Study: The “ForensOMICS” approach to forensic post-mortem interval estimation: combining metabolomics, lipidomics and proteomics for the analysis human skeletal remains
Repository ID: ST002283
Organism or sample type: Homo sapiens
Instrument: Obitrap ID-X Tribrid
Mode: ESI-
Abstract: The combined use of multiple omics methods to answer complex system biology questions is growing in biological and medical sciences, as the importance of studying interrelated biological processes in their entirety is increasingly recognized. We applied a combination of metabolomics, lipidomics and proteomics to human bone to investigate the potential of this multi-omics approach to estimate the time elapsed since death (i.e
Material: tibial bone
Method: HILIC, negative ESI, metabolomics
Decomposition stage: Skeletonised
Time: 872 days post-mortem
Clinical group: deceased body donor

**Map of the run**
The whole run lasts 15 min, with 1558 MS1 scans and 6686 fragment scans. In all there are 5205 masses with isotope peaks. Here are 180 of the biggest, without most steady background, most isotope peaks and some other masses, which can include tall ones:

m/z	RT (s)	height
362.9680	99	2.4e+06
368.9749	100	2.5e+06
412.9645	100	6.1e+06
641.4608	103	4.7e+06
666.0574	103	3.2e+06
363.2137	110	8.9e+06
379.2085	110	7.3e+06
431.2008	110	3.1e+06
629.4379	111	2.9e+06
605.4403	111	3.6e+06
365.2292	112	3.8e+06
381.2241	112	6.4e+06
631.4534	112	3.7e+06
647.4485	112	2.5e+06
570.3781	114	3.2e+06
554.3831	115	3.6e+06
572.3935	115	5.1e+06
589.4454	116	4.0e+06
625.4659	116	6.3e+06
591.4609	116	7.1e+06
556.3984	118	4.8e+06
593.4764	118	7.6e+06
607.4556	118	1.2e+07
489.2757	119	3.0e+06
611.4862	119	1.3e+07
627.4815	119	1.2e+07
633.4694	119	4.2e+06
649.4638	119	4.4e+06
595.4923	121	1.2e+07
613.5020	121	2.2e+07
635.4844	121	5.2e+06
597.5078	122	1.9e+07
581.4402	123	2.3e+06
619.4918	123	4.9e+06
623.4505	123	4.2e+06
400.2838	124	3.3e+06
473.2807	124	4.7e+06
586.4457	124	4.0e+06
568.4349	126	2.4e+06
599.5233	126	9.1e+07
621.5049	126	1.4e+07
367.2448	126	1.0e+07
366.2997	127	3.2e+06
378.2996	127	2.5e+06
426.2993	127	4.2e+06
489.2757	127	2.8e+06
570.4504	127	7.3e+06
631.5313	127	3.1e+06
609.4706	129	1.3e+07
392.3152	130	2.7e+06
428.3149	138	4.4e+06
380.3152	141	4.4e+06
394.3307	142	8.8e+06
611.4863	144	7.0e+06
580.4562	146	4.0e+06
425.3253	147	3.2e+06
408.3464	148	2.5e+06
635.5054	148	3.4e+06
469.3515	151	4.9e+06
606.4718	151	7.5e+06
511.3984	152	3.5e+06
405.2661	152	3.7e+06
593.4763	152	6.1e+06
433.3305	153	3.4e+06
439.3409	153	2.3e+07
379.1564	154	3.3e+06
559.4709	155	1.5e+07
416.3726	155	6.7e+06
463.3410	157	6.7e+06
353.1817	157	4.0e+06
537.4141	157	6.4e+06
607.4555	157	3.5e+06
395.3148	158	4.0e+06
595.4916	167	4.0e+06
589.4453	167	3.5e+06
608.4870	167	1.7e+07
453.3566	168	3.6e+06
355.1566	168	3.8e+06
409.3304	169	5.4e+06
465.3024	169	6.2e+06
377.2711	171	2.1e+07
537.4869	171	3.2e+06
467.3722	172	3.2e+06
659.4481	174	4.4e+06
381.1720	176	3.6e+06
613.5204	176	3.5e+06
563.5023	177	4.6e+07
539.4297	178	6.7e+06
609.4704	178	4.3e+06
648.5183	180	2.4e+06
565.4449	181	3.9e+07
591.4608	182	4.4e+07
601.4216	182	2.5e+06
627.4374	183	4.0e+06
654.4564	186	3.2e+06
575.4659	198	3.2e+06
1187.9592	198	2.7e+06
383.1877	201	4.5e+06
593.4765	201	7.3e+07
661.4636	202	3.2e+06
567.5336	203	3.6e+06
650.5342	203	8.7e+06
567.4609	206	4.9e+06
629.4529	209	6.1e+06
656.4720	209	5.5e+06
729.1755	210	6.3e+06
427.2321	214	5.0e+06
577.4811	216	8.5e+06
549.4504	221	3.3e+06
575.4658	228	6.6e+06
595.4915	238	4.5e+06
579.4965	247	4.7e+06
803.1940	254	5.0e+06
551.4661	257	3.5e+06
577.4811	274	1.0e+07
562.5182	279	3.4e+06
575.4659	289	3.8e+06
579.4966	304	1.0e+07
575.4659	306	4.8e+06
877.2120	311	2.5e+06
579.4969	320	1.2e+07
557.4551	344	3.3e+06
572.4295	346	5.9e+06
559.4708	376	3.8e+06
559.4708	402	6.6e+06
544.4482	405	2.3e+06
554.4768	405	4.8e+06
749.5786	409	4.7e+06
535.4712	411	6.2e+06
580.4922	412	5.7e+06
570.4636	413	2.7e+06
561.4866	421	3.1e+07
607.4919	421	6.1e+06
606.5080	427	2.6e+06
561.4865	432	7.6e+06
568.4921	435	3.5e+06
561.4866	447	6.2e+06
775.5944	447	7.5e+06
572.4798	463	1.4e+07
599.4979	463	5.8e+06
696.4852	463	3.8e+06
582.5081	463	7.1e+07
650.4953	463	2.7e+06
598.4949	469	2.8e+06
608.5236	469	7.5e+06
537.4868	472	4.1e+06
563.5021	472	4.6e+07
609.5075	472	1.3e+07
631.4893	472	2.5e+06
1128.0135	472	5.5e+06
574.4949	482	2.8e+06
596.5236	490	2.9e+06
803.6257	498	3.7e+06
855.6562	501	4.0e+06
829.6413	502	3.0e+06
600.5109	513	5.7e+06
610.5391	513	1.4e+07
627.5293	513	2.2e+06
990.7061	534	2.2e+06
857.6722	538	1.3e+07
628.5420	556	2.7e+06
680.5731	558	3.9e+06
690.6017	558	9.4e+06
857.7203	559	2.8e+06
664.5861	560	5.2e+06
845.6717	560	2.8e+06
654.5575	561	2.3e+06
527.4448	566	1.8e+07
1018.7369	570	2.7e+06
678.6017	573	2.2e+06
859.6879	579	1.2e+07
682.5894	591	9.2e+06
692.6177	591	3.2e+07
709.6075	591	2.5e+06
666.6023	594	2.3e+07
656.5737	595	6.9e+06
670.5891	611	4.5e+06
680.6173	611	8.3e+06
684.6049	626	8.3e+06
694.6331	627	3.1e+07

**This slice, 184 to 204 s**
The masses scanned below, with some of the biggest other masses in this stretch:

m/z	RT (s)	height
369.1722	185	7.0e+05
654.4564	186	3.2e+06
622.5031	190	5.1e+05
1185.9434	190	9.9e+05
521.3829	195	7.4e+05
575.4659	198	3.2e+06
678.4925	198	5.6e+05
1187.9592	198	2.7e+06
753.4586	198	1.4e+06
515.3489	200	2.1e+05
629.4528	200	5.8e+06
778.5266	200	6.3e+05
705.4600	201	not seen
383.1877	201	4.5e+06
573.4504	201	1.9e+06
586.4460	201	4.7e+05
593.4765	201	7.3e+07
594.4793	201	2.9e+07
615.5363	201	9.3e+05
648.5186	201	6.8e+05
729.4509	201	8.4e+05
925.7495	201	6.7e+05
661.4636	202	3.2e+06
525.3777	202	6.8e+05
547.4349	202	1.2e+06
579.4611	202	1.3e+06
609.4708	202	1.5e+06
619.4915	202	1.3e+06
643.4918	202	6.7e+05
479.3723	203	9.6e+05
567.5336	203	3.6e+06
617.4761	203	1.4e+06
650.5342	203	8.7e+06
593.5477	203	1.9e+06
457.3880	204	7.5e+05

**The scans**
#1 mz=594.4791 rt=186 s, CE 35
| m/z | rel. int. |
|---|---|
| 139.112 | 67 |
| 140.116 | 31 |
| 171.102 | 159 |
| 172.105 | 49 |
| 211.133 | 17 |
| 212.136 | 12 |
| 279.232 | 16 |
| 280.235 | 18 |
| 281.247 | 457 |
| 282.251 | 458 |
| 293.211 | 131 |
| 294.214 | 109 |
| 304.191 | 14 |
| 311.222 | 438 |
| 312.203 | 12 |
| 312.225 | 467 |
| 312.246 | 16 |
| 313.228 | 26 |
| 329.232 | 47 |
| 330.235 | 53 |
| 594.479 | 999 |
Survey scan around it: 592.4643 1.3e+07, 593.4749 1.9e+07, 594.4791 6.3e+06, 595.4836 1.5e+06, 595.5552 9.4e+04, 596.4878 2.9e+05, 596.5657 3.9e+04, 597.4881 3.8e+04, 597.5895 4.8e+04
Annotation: Likely formula C36H66O6 ([M-H]-, ion C36H65O6-). The selected precursor is its M+1 isotope peak.

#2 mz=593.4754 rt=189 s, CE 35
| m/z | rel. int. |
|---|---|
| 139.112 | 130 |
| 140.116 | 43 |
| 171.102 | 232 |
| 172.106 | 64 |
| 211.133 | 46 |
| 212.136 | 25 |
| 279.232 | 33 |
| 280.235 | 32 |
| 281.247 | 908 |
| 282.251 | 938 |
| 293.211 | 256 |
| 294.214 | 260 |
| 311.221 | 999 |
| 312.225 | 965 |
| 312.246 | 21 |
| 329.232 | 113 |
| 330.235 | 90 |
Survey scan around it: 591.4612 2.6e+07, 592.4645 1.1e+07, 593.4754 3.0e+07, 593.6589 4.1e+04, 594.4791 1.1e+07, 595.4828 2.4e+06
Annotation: Likely formula C36H66O6 ([M-H]-, ion C36H65O6-).
Peaks:
139.112 = C9H15O-
171.102 = C9H15O3-
211.133 = C12H19O3-
281.247 = C18H33O2-
293.211 = C18H29O3-
311.221 = C18H31O4-
329.232 = C18H33O5-

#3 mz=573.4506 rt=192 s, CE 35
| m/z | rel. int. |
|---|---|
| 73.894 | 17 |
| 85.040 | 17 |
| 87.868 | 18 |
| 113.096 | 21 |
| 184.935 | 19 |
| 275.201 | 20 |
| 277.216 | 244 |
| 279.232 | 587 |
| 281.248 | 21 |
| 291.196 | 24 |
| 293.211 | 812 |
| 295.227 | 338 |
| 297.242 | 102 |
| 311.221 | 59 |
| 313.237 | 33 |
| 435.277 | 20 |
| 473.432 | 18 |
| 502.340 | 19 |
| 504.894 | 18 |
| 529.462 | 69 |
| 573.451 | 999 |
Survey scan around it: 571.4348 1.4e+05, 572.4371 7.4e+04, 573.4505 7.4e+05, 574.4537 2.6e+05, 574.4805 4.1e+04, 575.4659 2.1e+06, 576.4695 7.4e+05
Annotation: Ion formula C36H61O5-; adduct and structure open.
Peaks:
277.216 = C18H29O2-
279.232 = C18H31O2-
293.211 = C18H29O3-
295.227 = C18H31O3-
297.242 = C18H33O3-
311.221 = C18H31O4-
313.237 = C18H33O4-
529.462 = C35H61O3- (CO2 lost)
573.451 = precursor

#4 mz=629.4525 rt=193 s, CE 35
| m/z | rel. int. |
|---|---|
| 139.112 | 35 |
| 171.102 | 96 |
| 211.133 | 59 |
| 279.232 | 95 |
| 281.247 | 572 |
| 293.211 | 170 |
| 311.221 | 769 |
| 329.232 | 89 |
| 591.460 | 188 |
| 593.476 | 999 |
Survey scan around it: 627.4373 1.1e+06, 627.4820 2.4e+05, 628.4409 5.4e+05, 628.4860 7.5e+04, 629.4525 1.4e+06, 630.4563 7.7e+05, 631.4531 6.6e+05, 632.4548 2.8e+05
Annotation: Appears at about the same time as scan 2, and together they fit one molecule, C36H66O6, as [M-H]- there and [M+Cl]- here. The ion is then C36H66ClO6-.
Peaks:
171.102 = C9H15O3-
211.133 = C12H19O3-
279.232 = C18H31O2-
281.247 = C18H33O2-
293.211 = C18H29O3-
311.221 = C18H31O4-
329.232 = C18H33O5-
593.476 = C36H65O6- (HCl lost)

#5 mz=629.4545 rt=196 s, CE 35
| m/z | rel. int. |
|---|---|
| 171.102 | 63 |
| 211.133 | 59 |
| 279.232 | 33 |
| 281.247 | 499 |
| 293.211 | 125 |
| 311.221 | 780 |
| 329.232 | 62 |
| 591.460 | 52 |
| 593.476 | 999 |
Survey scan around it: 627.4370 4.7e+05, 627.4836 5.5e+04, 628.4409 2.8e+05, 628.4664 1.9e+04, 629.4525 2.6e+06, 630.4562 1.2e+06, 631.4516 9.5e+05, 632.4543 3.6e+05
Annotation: Appears at about the same time as scan 2, and the two masses fit one molecule, C36H66O6, as [M-H]- there and [M+Cl]- here. So this ion is probably C36H66ClO6-.
Peaks:
171.102 = C9H15O3-
211.133 = C12H19O3-
281.247 = C18H33O2-
293.211 = C18H29O3-
311.221 = C18H31O4-
329.232 = C18H33O5-
593.476 = C36H65O6- (HCl lost)

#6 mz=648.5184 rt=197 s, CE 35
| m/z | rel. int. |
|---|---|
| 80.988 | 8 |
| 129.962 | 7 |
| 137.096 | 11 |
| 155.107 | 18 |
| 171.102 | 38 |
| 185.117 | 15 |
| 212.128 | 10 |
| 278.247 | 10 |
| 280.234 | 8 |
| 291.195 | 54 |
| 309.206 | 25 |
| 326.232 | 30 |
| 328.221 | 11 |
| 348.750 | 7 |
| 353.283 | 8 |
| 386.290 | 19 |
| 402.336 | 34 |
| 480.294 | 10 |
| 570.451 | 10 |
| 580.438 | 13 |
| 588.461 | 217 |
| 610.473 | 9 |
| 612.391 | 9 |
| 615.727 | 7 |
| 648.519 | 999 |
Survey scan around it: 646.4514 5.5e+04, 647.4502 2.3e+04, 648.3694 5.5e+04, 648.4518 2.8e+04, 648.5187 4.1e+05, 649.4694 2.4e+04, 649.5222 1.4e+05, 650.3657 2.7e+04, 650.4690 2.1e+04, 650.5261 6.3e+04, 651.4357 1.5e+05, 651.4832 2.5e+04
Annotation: Tentative formulas, best first: C39H70NO6-, score 0.75. Top candidate: [M-H]- of C39H71NO6. Under C39H70NO6-: assigned product ions: 588.461 C36H62NO5-, 570.451 C36H60NO4-, 402.336 C26H44NO2-, 386.290 C21H40NO5-, 326.232 C18H32NO4-, 309.206 C18H29O4-, 291.195 C18H27O3-, 278.247 C18H32NO-, 212.128 C11H18NO3-, 185.117 C10H17O3-, 171.102 C9H15O3-, 155.107 C9H15O2-, 137.096 C9H13O-.

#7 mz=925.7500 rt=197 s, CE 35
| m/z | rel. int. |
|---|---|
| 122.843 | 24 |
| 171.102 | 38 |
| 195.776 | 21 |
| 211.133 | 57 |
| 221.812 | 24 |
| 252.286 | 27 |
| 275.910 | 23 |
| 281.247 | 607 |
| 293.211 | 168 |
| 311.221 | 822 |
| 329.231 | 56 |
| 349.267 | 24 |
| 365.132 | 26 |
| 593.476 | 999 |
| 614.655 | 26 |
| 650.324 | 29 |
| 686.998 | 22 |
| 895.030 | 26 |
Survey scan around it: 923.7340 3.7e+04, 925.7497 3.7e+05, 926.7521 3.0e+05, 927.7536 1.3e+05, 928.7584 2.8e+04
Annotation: Ion formula probably C58H101O8-.
Peaks:
211.133 = C12H19O3-
281.247 = C18H33O2-
293.211 = C18H29O3-
311.221 = C18H31O4-
329.231 = C18H33O5-
593.476 = C36H65O6-

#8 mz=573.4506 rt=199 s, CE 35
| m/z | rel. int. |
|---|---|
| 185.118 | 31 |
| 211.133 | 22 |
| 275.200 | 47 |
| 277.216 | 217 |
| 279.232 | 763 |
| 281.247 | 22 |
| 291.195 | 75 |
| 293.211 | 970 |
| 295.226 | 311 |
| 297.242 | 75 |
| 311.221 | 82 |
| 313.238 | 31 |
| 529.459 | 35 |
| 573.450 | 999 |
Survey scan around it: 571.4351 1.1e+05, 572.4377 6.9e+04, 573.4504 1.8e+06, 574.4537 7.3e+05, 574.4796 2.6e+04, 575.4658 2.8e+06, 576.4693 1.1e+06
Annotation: Ion formula C36H61O5-; adduct and structure open.
Peaks:
275.200 = C18H27O2-
277.216 = C18H29O2-
279.232 = C18H31O2-
291.195 = C18H27O3-
293.211 = C18H29O3-
295.226 = C18H31O3-
297.242 = C18H33O3-
311.221 = C18H31O4-
573.450 = precursor

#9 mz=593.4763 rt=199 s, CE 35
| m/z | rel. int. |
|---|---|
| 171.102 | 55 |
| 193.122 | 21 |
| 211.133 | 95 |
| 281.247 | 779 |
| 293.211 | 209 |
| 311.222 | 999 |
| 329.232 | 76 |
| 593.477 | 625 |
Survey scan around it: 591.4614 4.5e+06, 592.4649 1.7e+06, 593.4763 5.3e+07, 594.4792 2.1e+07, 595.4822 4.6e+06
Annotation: Ion formula C36H65O6-; adduct and structure open.
Peaks:
171.102 = C9H15O3-
211.133 = C12H19O3-
281.247 = C18H33O2-
293.211 = C18H29O3-
311.222 = C18H31O4-
329.232 = C18H33O5-
593.477 = precursor

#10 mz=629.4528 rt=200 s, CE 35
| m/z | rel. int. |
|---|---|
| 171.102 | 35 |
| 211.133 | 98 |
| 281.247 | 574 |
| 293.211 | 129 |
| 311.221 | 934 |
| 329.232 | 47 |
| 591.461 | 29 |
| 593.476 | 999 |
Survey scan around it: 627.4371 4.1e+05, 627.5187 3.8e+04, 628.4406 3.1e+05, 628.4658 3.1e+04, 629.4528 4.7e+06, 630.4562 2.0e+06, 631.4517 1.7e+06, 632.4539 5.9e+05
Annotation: Appears at about the same time as scan 2, and together they fit one molecule, C36H66O6, as [M-H]- there and [M+Cl]- here. The ion is then C36H66ClO6-.
Peaks:
211.133 = C12H19O3-
281.247 = C18H33O2-
293.211 = C18H29O3-
311.221 = C18H31O4-
329.232 = C18H33O5-
593.476 = C36H65O6- (HCl lost)

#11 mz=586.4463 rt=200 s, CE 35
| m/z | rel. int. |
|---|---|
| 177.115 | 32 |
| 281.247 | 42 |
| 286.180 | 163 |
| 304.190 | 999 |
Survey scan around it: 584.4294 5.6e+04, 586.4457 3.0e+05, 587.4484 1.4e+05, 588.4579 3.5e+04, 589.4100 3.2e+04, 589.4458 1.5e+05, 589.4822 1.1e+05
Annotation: Likely formula C36H61NO5 ([M-H]-, ion C36H60NO5-).
Peaks:
281.247 = C18H33O2-
286.180 = C18H24NO2-
304.190 = C18H26NO3-

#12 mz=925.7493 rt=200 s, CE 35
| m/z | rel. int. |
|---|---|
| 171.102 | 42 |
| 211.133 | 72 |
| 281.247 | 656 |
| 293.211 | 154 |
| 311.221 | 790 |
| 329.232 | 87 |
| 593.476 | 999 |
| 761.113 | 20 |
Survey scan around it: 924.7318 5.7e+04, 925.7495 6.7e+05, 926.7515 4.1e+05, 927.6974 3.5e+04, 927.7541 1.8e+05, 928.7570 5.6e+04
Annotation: Ion formula probably C58H101O8-.
Peaks:
171.102 = C9H15O3-
211.133 = C12H19O3-
281.247 = C18H33O2-
293.211 = C18H29O3-
311.221 = C18H31O4-
329.232 = C18H33O5-
593.476 = C36H65O6-

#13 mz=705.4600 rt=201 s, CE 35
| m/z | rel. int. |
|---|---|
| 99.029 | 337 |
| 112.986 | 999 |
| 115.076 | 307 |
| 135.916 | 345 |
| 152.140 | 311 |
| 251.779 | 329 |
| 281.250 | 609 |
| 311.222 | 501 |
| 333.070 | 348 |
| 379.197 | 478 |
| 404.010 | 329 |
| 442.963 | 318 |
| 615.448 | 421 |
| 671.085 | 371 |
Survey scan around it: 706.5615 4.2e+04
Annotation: Ion formula C38H64F3O8-; adduct and structure open. This ion alone may not settle the call.

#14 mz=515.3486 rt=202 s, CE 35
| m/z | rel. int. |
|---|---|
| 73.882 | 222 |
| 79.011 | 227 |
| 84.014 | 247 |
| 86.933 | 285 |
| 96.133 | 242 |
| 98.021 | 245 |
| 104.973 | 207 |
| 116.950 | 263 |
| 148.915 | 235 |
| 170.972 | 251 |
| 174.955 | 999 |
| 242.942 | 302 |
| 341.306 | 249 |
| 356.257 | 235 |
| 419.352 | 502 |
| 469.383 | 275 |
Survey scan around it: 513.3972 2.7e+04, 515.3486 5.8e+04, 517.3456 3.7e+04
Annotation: Ion formula probably C29H52ClO5-. This ion alone may not settle the call. Much of the strong signal is not assigned to this ion.

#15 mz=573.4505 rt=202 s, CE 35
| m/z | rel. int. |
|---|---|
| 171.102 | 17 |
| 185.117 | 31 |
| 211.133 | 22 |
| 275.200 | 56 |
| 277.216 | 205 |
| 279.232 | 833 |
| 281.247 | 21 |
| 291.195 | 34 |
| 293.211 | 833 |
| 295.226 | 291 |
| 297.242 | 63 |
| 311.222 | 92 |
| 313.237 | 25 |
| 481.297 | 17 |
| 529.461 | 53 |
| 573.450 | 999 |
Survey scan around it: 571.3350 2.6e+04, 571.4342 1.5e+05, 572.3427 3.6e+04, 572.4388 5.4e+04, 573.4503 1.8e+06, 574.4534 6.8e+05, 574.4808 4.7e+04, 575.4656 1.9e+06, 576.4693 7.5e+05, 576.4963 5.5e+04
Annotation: Ion formula C36H61O5-; adduct and structure open.
Peaks:
275.200 = C18H27O2-
277.216 = C18H29O2-
279.232 = C18H31O2-
291.195 = C18H27O3-
293.211 = C18H29O3-
295.226 = C18H31O3-
297.242 = C18H33O3-
311.222 = C18H31O4-
529.461 = C35H61O3- (CO2 lost)
573.450 = precursor

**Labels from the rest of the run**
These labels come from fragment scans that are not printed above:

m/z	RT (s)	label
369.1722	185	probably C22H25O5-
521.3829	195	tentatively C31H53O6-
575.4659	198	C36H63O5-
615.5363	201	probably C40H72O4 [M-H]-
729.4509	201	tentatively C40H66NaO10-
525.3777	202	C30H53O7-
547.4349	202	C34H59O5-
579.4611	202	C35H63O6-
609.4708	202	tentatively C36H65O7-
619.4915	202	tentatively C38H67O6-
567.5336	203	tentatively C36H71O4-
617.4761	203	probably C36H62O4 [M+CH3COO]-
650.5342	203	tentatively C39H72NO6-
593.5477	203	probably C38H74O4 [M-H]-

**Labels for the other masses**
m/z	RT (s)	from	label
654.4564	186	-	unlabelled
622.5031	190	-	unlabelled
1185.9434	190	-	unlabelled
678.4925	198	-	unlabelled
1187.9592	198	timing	probably [2M-H]- of the molecule that gives 593.4765 (C36H66O6)
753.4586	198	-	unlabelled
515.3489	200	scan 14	tentatively C29H52ClO5- (the spectrum may be mixed)
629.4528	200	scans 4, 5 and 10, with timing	probably [M+Cl]- of the molecule that gives 593.4765 (C36H66O6)
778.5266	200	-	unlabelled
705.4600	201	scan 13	probably C38H64F3O8- (not in the survey scan, so doubtful)
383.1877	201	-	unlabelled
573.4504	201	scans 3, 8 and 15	C36H61O5-
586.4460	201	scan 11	probably C36H61NO5 [M-H]-
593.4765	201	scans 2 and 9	probably C36H66O6 [M-H]-
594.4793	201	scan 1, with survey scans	probably an isotope peak of 593.4765
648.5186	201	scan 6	unlabelled
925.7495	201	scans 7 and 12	tentatively C58H101O8-
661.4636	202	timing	probably [M-H+HCOONa]- of the molecule that gives 593.4765 (C36H66O6)
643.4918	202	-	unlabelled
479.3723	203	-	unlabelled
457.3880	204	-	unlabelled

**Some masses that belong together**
- At 201 s, 4 masses probably come from one molecule, C36H66O6: 593.4765 [M-H]-, 629.4528 [M+Cl]-, 661.4636 [M-H+HCOONa]- and 1187.9592 [2M-H]-.